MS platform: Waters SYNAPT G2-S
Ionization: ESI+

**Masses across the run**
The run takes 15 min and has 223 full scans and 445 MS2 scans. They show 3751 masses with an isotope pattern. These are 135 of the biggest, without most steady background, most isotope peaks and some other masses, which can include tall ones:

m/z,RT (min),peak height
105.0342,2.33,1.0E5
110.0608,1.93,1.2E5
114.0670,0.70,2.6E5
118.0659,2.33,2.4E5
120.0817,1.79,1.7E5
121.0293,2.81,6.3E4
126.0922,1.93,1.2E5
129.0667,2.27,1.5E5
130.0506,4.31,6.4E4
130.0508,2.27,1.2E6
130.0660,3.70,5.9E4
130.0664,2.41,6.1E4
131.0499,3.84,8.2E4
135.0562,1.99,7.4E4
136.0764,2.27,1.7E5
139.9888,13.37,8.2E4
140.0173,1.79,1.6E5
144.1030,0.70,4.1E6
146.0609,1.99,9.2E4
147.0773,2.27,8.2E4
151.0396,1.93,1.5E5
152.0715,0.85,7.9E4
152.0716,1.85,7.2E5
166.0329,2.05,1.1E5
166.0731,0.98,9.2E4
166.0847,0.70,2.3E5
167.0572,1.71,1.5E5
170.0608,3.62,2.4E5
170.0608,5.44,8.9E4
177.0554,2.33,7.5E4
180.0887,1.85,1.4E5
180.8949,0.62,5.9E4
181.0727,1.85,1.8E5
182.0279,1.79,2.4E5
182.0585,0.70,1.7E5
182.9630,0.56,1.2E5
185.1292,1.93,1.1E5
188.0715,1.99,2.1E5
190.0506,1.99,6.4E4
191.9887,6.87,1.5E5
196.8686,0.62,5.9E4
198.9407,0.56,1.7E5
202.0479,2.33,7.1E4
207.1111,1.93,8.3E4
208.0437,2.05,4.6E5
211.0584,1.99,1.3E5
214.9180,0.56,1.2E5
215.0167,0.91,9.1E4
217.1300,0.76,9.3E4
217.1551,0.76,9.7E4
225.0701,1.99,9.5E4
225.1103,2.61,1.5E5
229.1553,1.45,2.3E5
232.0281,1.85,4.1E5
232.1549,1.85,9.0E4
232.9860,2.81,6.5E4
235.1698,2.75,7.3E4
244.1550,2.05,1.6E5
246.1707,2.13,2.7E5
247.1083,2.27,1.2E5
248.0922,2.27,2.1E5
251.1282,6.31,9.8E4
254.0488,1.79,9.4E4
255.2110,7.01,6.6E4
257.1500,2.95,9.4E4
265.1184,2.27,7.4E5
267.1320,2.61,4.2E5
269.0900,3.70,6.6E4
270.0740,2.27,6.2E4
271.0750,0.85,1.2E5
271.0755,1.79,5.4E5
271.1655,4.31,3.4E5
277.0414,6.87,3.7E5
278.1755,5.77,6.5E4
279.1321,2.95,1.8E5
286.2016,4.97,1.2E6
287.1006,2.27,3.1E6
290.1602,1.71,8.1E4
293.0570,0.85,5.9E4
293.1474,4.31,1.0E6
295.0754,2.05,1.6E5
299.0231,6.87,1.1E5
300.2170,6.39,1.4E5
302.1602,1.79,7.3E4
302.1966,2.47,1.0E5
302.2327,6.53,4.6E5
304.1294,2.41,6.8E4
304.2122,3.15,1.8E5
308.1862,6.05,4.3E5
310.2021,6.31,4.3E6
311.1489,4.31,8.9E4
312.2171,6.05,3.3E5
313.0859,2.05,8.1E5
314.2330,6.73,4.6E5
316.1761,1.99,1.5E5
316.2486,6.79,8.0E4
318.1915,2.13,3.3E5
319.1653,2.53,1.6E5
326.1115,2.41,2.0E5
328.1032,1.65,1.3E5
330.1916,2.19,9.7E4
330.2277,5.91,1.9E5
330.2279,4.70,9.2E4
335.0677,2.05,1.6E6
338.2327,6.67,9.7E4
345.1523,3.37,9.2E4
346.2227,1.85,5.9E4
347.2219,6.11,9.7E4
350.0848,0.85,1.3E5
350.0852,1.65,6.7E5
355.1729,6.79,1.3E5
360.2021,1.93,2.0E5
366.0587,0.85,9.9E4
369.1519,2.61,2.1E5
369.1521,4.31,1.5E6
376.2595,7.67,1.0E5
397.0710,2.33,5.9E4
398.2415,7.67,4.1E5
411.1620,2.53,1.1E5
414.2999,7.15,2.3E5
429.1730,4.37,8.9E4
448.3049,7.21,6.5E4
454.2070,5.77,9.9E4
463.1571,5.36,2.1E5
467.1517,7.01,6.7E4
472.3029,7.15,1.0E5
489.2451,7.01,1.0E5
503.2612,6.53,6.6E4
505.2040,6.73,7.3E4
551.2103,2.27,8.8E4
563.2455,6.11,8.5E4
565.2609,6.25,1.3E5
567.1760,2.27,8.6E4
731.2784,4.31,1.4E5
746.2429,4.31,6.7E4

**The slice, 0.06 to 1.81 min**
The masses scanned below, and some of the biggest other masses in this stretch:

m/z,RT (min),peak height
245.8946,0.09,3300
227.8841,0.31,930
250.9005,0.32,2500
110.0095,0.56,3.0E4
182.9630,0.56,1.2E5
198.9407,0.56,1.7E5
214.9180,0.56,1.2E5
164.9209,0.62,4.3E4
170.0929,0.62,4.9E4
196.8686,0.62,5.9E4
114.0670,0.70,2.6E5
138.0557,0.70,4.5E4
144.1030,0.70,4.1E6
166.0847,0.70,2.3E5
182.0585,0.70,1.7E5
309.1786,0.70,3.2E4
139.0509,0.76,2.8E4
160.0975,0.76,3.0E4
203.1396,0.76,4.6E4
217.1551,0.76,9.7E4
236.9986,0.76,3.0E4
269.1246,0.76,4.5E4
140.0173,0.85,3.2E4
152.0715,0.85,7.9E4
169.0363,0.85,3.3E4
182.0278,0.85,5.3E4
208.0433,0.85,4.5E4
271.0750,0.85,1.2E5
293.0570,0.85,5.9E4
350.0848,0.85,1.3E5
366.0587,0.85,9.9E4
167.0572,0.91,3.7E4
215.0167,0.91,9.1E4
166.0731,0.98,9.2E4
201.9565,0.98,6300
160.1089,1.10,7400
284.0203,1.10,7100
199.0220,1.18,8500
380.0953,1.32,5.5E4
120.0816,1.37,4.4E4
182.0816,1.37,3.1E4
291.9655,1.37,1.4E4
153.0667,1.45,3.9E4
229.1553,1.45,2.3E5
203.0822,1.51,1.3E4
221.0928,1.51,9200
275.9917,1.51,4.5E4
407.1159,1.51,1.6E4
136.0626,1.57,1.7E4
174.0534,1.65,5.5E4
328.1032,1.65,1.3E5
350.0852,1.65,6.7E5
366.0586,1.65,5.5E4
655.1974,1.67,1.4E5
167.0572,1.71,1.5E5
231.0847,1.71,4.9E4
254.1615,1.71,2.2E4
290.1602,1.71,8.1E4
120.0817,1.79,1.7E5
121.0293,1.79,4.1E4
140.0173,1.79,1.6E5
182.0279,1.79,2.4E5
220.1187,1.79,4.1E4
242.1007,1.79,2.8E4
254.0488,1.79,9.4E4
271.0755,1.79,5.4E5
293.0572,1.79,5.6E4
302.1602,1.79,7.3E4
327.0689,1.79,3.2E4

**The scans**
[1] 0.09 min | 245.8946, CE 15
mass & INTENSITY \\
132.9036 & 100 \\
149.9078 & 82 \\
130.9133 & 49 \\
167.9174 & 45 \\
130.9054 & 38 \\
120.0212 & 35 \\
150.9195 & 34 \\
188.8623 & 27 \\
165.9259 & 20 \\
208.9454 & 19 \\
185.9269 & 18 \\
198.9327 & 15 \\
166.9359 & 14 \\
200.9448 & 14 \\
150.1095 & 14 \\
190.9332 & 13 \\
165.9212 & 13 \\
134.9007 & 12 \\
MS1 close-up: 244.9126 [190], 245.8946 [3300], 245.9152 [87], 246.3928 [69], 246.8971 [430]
Likely inorganic or metal-containing ion. This scan alone may not settle the call.

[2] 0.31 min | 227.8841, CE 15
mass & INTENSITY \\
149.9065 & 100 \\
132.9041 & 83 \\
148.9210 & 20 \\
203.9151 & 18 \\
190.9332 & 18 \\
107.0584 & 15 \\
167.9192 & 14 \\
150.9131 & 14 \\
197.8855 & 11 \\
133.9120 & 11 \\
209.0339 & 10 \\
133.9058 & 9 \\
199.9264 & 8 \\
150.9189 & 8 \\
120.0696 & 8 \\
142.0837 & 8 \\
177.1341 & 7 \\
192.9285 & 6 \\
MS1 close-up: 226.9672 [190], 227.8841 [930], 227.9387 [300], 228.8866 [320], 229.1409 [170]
Likely inorganic or metal-containing ion. This scan alone may not settle the call. The spectrum may be mixed.

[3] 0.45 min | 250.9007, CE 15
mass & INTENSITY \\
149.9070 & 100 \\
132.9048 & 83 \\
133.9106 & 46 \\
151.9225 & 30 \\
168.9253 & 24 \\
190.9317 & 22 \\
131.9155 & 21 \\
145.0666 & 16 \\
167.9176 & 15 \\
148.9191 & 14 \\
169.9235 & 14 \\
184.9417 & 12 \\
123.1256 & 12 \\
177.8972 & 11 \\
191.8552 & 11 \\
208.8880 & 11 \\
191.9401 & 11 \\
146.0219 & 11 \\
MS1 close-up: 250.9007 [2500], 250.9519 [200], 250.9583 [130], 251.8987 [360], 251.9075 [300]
Likely inorganic or metal-containing ion. This scan alone may not settle the call.

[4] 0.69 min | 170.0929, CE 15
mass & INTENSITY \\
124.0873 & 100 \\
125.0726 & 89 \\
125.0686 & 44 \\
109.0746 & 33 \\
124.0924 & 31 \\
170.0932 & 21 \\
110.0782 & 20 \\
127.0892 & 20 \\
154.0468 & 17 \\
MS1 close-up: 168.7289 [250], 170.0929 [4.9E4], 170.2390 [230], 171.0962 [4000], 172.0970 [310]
The ion is C7H12N3O2+. This scan alone may not settle the call. Some main peaks are unassigned, so the spectrum may be mixed.

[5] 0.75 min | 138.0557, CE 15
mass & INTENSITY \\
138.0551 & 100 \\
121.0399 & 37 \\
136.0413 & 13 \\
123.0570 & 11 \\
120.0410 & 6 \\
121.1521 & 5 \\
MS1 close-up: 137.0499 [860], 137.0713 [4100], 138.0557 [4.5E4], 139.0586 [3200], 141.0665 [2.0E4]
The ion is C7H8NO2+. This scan alone may not settle the call.

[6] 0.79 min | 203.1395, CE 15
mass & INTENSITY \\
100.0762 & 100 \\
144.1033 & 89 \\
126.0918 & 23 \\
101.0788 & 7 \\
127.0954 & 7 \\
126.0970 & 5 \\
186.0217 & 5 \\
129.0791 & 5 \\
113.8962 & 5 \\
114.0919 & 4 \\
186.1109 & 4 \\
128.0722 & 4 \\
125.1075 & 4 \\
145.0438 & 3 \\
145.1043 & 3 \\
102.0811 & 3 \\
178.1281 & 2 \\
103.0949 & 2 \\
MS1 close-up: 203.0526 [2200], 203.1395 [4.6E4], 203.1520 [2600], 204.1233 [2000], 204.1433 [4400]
The ion is C9H19N2O3+.
Peak formulas, by exact mass: 100.0762 = C5H10NO+; 126.0918 = C7H12NO+; 144.1033 = C7H14NO2+

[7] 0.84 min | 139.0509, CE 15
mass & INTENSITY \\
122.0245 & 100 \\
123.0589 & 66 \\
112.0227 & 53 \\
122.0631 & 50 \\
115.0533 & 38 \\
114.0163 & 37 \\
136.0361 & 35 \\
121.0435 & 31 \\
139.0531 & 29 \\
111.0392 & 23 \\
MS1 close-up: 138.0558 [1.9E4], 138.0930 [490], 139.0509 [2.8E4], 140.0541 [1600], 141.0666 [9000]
[M+H]+ of C6H6N2O2; best candidate, uncertain: 6-aminonicotinic acid, Nc1ccc(C(=O)O)cn1.

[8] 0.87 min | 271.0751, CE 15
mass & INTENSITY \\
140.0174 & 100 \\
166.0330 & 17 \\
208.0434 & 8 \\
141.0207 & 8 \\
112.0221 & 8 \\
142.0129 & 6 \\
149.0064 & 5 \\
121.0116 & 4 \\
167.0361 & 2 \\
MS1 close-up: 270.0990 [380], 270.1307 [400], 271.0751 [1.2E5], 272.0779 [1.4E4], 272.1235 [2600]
[M+H]+ of C11H14N2O4S; best candidate, uncertain: 3-(Cystein-S-yl)paracetamol, CC(=O)Nc1ccc(O)c(SCC(N)C(=O)O)c1.
Candidates for C11H14N2O4S [M+H]+, with the chance of each: 3-(Cystein-S-yl)paracetamol, CC(=O)Nc1ccc(O)c(SCC(N)C(=O)O)c1: 0.51; other: 0.49
Peak formulas, by exact mass: 112.0221 = C5H6NS+; 121.0116 = C7H5S+; 140.0174 = C6H6NOS+; 142.0129 = C5H4NO4+; 149.0064 = C8H5OS+; 166.0330 = C8H8NOS+; 208.0434 = C10H10NO2S+

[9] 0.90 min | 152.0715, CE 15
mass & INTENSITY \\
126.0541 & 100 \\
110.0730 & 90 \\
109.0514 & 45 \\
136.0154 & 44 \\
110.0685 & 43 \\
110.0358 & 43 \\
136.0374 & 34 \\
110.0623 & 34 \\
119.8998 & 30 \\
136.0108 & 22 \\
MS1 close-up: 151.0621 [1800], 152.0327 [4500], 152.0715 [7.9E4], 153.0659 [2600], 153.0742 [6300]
C8H10NO2+; most likely C8H9NO2 as [M+H]+. No structure assigned. This scan alone may not settle the call.
Peak formulas, by exact mass: 126.0541 = C6H8NO2+

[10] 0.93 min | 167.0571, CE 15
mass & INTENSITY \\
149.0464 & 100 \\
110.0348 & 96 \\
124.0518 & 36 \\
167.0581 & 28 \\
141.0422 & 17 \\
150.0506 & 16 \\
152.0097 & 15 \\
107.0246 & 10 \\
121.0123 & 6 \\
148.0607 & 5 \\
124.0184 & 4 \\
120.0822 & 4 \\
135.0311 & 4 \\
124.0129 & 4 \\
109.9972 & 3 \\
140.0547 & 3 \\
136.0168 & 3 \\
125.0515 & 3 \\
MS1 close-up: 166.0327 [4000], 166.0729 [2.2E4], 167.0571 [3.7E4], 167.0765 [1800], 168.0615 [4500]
[M+H]+ of C6H6N4O2; best candidate, uncertain: 1-Methylxanthine, Cn1c(=O)[nH]c2nc[nH]c2c1=O.
Candidates for C6H6N4O2 [M+H]+, with the chance of each: 1-Methylxanthine, Cn1c(=O)[nH]c2nc[nH]c2c1=O: 0.61; 3-imino-5-methylpyrrolo[3,4-c]pyrazole-4,6-diol, Cn1c(O)c2c(c1O)C(=N)N=N2: 0.05; other: 0.34
Peak formulas, by exact mass: 107.0246 = C5H3N2O+; 110.0348 = C4H4N3O+; 124.0518 = C5H6N3O+; 141.0422 = C4H5N4O2+; 149.0464 = C6H5N4O+; 167.0581 = C6H7N4O2+ (precursor)

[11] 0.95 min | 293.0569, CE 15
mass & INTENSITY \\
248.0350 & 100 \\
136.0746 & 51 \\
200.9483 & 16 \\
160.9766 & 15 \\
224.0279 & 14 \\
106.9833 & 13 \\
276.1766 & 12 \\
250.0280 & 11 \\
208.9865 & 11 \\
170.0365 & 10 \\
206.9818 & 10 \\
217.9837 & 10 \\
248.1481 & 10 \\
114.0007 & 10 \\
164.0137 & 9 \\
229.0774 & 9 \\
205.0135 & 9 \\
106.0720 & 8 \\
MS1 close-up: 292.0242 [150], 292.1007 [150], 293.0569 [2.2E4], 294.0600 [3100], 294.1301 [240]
Comes out with scan 8, and the two masses fit one molecule, C11H14N2O4S, as [M+H]+ there and [M+Na]+ here. [M+Na]+ of C11H14N2O4S; best candidate, uncertain: 3-(Cystein-S-yl)paracetamol, CC(=O)Nc1ccc(O)c(SCC(N)C(=O)O)c1. This ion alone may not settle the call.
Peak formulas, by exact mass: 114.0007 = C4H4NOS+; 164.0137 = C6H7NNaOS+; 208.9865 = C7H6NaO4S+; 248.0350 = C10H11NNaO3S+

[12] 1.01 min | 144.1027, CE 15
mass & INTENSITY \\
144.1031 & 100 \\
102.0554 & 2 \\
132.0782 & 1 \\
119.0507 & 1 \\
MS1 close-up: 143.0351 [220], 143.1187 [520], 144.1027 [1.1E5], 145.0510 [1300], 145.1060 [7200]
The ion is C7H14NO2+. This scan alone may not settle the call.
Peak formulas, by exact mass: 102.0554 = C4H8NO2+; 144.1031 = C7H14NO2+ (precursor)

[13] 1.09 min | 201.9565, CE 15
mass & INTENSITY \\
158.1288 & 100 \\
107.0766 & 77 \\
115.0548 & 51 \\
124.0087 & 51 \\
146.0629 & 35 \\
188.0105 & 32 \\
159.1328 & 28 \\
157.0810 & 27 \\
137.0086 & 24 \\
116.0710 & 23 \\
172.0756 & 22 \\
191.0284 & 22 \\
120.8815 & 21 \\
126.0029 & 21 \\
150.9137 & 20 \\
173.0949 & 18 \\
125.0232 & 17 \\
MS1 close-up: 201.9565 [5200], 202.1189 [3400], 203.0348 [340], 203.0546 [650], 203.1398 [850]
No confident formula. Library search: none. The spectrum may be mixed.

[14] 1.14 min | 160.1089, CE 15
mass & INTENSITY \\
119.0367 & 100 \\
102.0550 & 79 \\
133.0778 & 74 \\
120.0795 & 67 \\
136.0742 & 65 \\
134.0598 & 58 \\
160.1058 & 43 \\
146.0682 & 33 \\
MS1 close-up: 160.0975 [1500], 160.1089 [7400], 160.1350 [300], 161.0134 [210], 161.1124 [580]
Best ion formula, uncertain: C6H14N3O2+. This scan alone may not settle the call. Some main peaks are unassigned, so the spectrum may be mixed.

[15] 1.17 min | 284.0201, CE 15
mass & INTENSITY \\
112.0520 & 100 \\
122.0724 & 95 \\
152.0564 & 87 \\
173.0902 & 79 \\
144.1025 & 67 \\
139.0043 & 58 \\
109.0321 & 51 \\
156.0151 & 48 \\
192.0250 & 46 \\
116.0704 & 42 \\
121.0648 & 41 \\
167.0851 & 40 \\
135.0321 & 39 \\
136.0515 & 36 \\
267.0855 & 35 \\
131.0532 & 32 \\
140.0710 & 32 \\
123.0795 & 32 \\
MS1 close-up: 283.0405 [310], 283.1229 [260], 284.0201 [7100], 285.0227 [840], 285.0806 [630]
C9H11NNaO6S+; most likely C9H11NO6S as [M+Na]+. No structure assigned. Class: Carboxylic acids and derivatives. This ion alone may not settle the call.
Peak formulas, by exact mass: 109.0321 = C3H9O2S+; 116.0704 = C5H10NO2+; 121.0648 = C8H9O+; 123.0795 = C8H11O+; 131.0532 = C6H11OS+; 140.0710 = C7H10NO2+

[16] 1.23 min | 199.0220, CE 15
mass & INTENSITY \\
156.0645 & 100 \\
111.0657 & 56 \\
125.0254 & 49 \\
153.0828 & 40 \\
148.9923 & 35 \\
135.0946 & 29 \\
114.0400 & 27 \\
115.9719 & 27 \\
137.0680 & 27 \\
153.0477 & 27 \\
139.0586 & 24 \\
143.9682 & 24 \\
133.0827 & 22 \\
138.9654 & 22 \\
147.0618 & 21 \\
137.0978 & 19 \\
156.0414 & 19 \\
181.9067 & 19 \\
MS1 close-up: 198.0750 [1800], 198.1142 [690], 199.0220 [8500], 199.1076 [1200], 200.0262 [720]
No confident formula. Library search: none.

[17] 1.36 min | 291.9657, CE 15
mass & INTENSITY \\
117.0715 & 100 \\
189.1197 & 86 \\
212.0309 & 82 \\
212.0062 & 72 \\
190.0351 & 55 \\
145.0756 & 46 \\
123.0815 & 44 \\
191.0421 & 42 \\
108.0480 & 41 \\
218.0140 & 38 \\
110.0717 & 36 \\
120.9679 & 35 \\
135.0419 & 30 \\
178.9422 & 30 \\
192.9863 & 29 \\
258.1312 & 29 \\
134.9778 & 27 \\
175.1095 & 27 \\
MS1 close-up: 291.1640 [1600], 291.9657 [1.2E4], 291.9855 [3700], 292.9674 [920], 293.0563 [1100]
No confident formula. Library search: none.

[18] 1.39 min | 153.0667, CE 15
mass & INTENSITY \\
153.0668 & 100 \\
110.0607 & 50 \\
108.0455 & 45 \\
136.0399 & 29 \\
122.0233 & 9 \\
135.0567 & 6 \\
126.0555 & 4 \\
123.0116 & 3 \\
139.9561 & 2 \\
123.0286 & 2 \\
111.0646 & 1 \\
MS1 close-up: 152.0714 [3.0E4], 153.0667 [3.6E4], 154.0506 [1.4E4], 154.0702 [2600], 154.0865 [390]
[M+H]+ of C7H8N2O2: N1-Methyl-2-pyridone-5-carboxamide, Cn1cc(C(N)=O)ccc1=O.
Candidates for C7H8N2O2 [M+H]+, with the chance of each: N1-Methyl-2-pyridone-5-carboxamide, Cn1cc(C(N)=O)ccc1=O: 0.90; other: 0.10
Peak formulas, by exact mass: 108.0455 = C6H6NO+; 110.0607 = C6H8NO+; 122.0233 = C6H4NO2+; 126.0555 = C6H8NO2+; 135.0567 = C7H7N2O+; 136.0399 = C7H6NO2+; 153.0668 = C7H9N2O2+ (precursor)

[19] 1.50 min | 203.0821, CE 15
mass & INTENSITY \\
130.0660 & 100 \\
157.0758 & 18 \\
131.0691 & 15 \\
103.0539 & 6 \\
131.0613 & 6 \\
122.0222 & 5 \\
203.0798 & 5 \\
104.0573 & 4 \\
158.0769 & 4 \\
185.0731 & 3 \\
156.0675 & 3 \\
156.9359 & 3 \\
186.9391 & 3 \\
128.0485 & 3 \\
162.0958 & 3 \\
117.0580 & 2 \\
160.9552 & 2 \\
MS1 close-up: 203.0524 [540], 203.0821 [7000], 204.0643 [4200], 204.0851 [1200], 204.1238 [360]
C11H11N2O2+; most likely C11H10N2O2 as [M+H]+. No structure assigned.
Candidates for C11H10N2O2 [M+H]+, with the chance of each: Imino-tryptophan, N=C(Cc1c[nH]c2ccccc12)C(=O)O: 0.09; 2-(1H-1,4-benzodiazepin-3-yl)acetic acid, O=C(O)CC1=CNc2ccccc2C=N1: 0.03; other: 0.88
Peak formulas, by exact mass: 103.0539 = C8H7+; 130.0660 = C9H8N+; 131.0613 = C8H7N2+; 157.0758 = C10H9N2+; 203.0798 = C11H11N2O2+ (precursor)

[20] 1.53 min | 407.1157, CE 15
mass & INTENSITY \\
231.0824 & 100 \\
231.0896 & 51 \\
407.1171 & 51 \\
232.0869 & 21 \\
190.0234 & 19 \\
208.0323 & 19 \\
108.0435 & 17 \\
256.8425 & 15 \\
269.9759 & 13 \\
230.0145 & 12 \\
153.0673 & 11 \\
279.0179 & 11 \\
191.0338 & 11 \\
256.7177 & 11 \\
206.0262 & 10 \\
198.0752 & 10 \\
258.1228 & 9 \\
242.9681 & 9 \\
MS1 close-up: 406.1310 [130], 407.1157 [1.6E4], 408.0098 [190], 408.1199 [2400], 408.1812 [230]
Best ion formula, uncertain: C14H24NaO12+. This scan alone may not settle the call.

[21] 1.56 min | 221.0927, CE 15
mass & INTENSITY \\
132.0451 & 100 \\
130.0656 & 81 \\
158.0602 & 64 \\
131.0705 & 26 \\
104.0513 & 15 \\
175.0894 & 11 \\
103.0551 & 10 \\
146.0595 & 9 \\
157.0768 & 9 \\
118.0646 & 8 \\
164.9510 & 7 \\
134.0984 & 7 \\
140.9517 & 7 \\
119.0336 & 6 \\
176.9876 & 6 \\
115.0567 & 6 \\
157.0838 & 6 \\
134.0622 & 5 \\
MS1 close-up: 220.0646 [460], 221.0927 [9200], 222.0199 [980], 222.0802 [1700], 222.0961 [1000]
[M+H]+ of C11H12N2O3; best candidate, uncertain: Oxindolylalanine, NC(CC1C(=O)Nc2ccccc21)C(=O)O.
Candidates for C11H12N2O3 [M+H]+, with the chance of each: Oxindolylalanine, NC(CC1C(=O)Nc2ccccc21)C(=O)O: 0.52; 2-amino-3-(3-hydroxyindol-3-yl)propanoic acid, NC(CC1(O)C=Nc2ccccc21)C(=O)O: 0.03; NC1CC2(O)C(O)c3ccccc3N2C1=O (in silico): 0.03; other: 0.42
Peak formulas, by exact mass: 103.0551 = C8H7+; 118.0646 = C8H8N+; 130.0656 = C9H8N+; 132.0451 = C8H6NO+; 146.0595 = C9H8NO+; 157.0768 = C10H9N2+; 158.0602 = C10H8NO+

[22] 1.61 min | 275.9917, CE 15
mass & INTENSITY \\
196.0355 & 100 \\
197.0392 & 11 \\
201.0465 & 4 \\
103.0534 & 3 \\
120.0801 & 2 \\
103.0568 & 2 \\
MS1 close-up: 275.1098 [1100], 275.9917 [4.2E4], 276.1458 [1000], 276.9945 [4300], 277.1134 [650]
Neutral losses: SO3 to 196.0355. No confident formula. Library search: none.

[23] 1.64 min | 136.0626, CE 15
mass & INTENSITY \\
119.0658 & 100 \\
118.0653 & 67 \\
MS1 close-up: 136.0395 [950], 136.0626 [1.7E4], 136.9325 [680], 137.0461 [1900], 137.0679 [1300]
Best ion formula, uncertain: C5H6N5+. This scan alone may not settle the call. Some main peaks are unassigned, so the spectrum may be mixed.

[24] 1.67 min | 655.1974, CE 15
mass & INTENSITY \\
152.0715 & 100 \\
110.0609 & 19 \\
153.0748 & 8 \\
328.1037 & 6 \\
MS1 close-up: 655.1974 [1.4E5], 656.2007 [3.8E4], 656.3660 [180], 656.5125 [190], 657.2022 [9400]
The ion is C28H35N2O16+.
Peak formulas, by exact mass: 110.0609 = C6H8NO+; 152.0715 = C8H10NO2+; 328.1037 = C14H18NO8+

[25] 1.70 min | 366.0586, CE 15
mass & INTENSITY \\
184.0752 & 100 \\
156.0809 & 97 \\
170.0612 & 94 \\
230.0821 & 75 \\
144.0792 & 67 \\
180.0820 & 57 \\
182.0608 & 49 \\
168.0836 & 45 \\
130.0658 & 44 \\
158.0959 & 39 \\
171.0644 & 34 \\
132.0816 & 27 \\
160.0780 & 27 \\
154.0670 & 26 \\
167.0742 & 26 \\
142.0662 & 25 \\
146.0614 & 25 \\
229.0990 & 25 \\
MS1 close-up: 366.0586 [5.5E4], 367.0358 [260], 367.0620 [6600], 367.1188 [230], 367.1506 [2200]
By mass alone: 156.0809 C11H10N+, 142.0662 C10H8N+, 132.0816 C9H10N+, 130.0658 C9H8N+. Commonly read as 130.0658 (indole methylene), though other structures fit. Ranked ion formulas (unconfirmed): C11H16N3O9S+, score 0.09. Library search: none.

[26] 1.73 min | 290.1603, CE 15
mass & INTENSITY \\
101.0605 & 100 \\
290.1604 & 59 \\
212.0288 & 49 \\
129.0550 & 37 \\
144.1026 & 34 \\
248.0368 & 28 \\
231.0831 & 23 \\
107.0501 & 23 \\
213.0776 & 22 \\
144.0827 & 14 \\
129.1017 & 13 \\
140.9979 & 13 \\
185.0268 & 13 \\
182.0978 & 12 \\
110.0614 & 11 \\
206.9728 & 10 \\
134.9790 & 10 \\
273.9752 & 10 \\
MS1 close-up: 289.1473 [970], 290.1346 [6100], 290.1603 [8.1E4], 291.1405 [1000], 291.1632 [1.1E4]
Best ion formula, uncertain: C13H24NO6+.
Peak formulas, by exact mass: 101.0605 = C5H9O2+; 107.0501 = C7H7O+; 110.0614 = C6H8NO+; 129.0550 = C6H9O3+; 144.1026 = C7H14NO2+; 213.0776 = C10H13O5+; 290.1604 = C13H24NO6+ (precursor)

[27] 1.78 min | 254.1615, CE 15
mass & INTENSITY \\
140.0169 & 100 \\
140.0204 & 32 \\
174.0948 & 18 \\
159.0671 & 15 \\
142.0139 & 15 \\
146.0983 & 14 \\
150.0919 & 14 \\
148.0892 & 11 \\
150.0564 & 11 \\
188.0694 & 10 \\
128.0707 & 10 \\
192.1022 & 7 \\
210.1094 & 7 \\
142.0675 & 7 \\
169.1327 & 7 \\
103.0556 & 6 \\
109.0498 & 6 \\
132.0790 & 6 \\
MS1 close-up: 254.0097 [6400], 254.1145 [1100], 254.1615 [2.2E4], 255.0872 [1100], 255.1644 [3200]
The ion is C11H20N5O2+. This scan alone may not settle the call. Some main peaks are unassigned, so the spectrum may be mixed.

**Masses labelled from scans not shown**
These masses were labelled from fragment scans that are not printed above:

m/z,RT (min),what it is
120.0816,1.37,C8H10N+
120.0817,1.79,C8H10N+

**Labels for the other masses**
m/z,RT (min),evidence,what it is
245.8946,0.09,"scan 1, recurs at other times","probably an inorganic or metal-containing ion (perhaps background, or a peak's tail)"
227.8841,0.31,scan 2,probably an inorganic or metal-containing ion
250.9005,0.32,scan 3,probably an inorganic or metal-containing ion
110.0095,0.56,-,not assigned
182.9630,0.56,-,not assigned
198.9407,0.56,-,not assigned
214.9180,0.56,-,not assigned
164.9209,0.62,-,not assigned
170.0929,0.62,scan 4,probably C7H12N3O2+ (the spectrum may be mixed)
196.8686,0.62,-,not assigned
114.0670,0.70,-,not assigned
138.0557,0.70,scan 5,probably C7H8NO2+
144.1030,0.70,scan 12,probably C7H14NO2+
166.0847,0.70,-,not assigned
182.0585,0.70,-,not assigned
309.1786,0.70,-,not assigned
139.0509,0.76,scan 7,"tentatively 6-aminonicotinic acid, C6H6N2O2 [M+H]+"
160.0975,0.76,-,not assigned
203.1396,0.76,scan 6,C9H19N2O3+
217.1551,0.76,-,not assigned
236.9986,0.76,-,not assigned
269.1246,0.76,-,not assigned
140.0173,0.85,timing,probably an in-source fragment of the molecule that gives 271.0750 (tentatively 3-(Cystein-S-yl)paracetamol)
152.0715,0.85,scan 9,probably C8H9NO2 [M+H]+
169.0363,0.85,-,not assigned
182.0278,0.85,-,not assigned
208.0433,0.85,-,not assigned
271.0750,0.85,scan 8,"tentatively 3-(Cystein-S-yl)paracetamol, C11H14N2O4S [M+H]+"
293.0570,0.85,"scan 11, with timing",probably [M+Na]+ of the molecule that gives 271.0750 (tentatively 3-(Cystein-S-yl)paracetamol)
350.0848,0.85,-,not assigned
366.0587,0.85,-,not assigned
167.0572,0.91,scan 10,"tentatively 1-Methylxanthine, C6H6N4O2 [M+H]+"
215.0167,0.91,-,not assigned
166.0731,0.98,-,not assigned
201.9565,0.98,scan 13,not assigned
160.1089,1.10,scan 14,tentatively C6H14N3O2+ (the spectrum may be mixed)
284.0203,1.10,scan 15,probably C9H11NO6S [M+Na]+
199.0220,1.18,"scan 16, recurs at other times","not assigned (perhaps background, or a peak's tail)"
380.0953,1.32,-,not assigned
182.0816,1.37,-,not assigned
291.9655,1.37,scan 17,not assigned
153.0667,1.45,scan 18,"N1-Methyl-2-pyridone-5-carboxamide, C7H8N2O2 [M+H]+"
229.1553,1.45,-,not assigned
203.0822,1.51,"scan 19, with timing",probably [M+H-H2O]+ of the molecule that gives 221.0928 (tentatively Oxindolylalanine)
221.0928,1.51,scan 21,"tentatively Oxindolylalanine, C11H12N2O3 [M+H]+"
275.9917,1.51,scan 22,not assigned
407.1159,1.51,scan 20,tentatively C14H24NaO12+
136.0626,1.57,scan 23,tentatively C5H6N5+ (the spectrum may be mixed)
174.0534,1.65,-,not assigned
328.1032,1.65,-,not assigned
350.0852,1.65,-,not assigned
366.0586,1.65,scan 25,not assigned
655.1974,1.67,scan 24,C28H35N2O16+
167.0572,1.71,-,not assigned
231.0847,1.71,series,"probably an ethoxylated polymer, in a series with steps of C2H4O"
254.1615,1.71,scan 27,probably C11H20N5O2+ (the spectrum may be mixed)
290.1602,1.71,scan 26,tentatively C13H24NO6+
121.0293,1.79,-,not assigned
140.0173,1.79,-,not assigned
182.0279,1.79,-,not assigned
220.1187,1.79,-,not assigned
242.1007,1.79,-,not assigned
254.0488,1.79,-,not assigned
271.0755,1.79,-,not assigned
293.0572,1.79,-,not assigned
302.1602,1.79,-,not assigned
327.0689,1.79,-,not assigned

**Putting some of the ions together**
- At 0.85 min, 3 masses probably come from one molecule, tentatively 3-(Cystein-S-yl)paracetamol (C11H14N2O4S): 271.0750 [M+H]+, 293.0570 [M+Na]+ and 140.0173 fragment.
- At 1.51 min, 2 masses probably come from one molecule, tentatively Oxindolylalanine (C11H12N2O3): 221.0928 [M+H]+ and 203.0822 [M+H-H2O]+.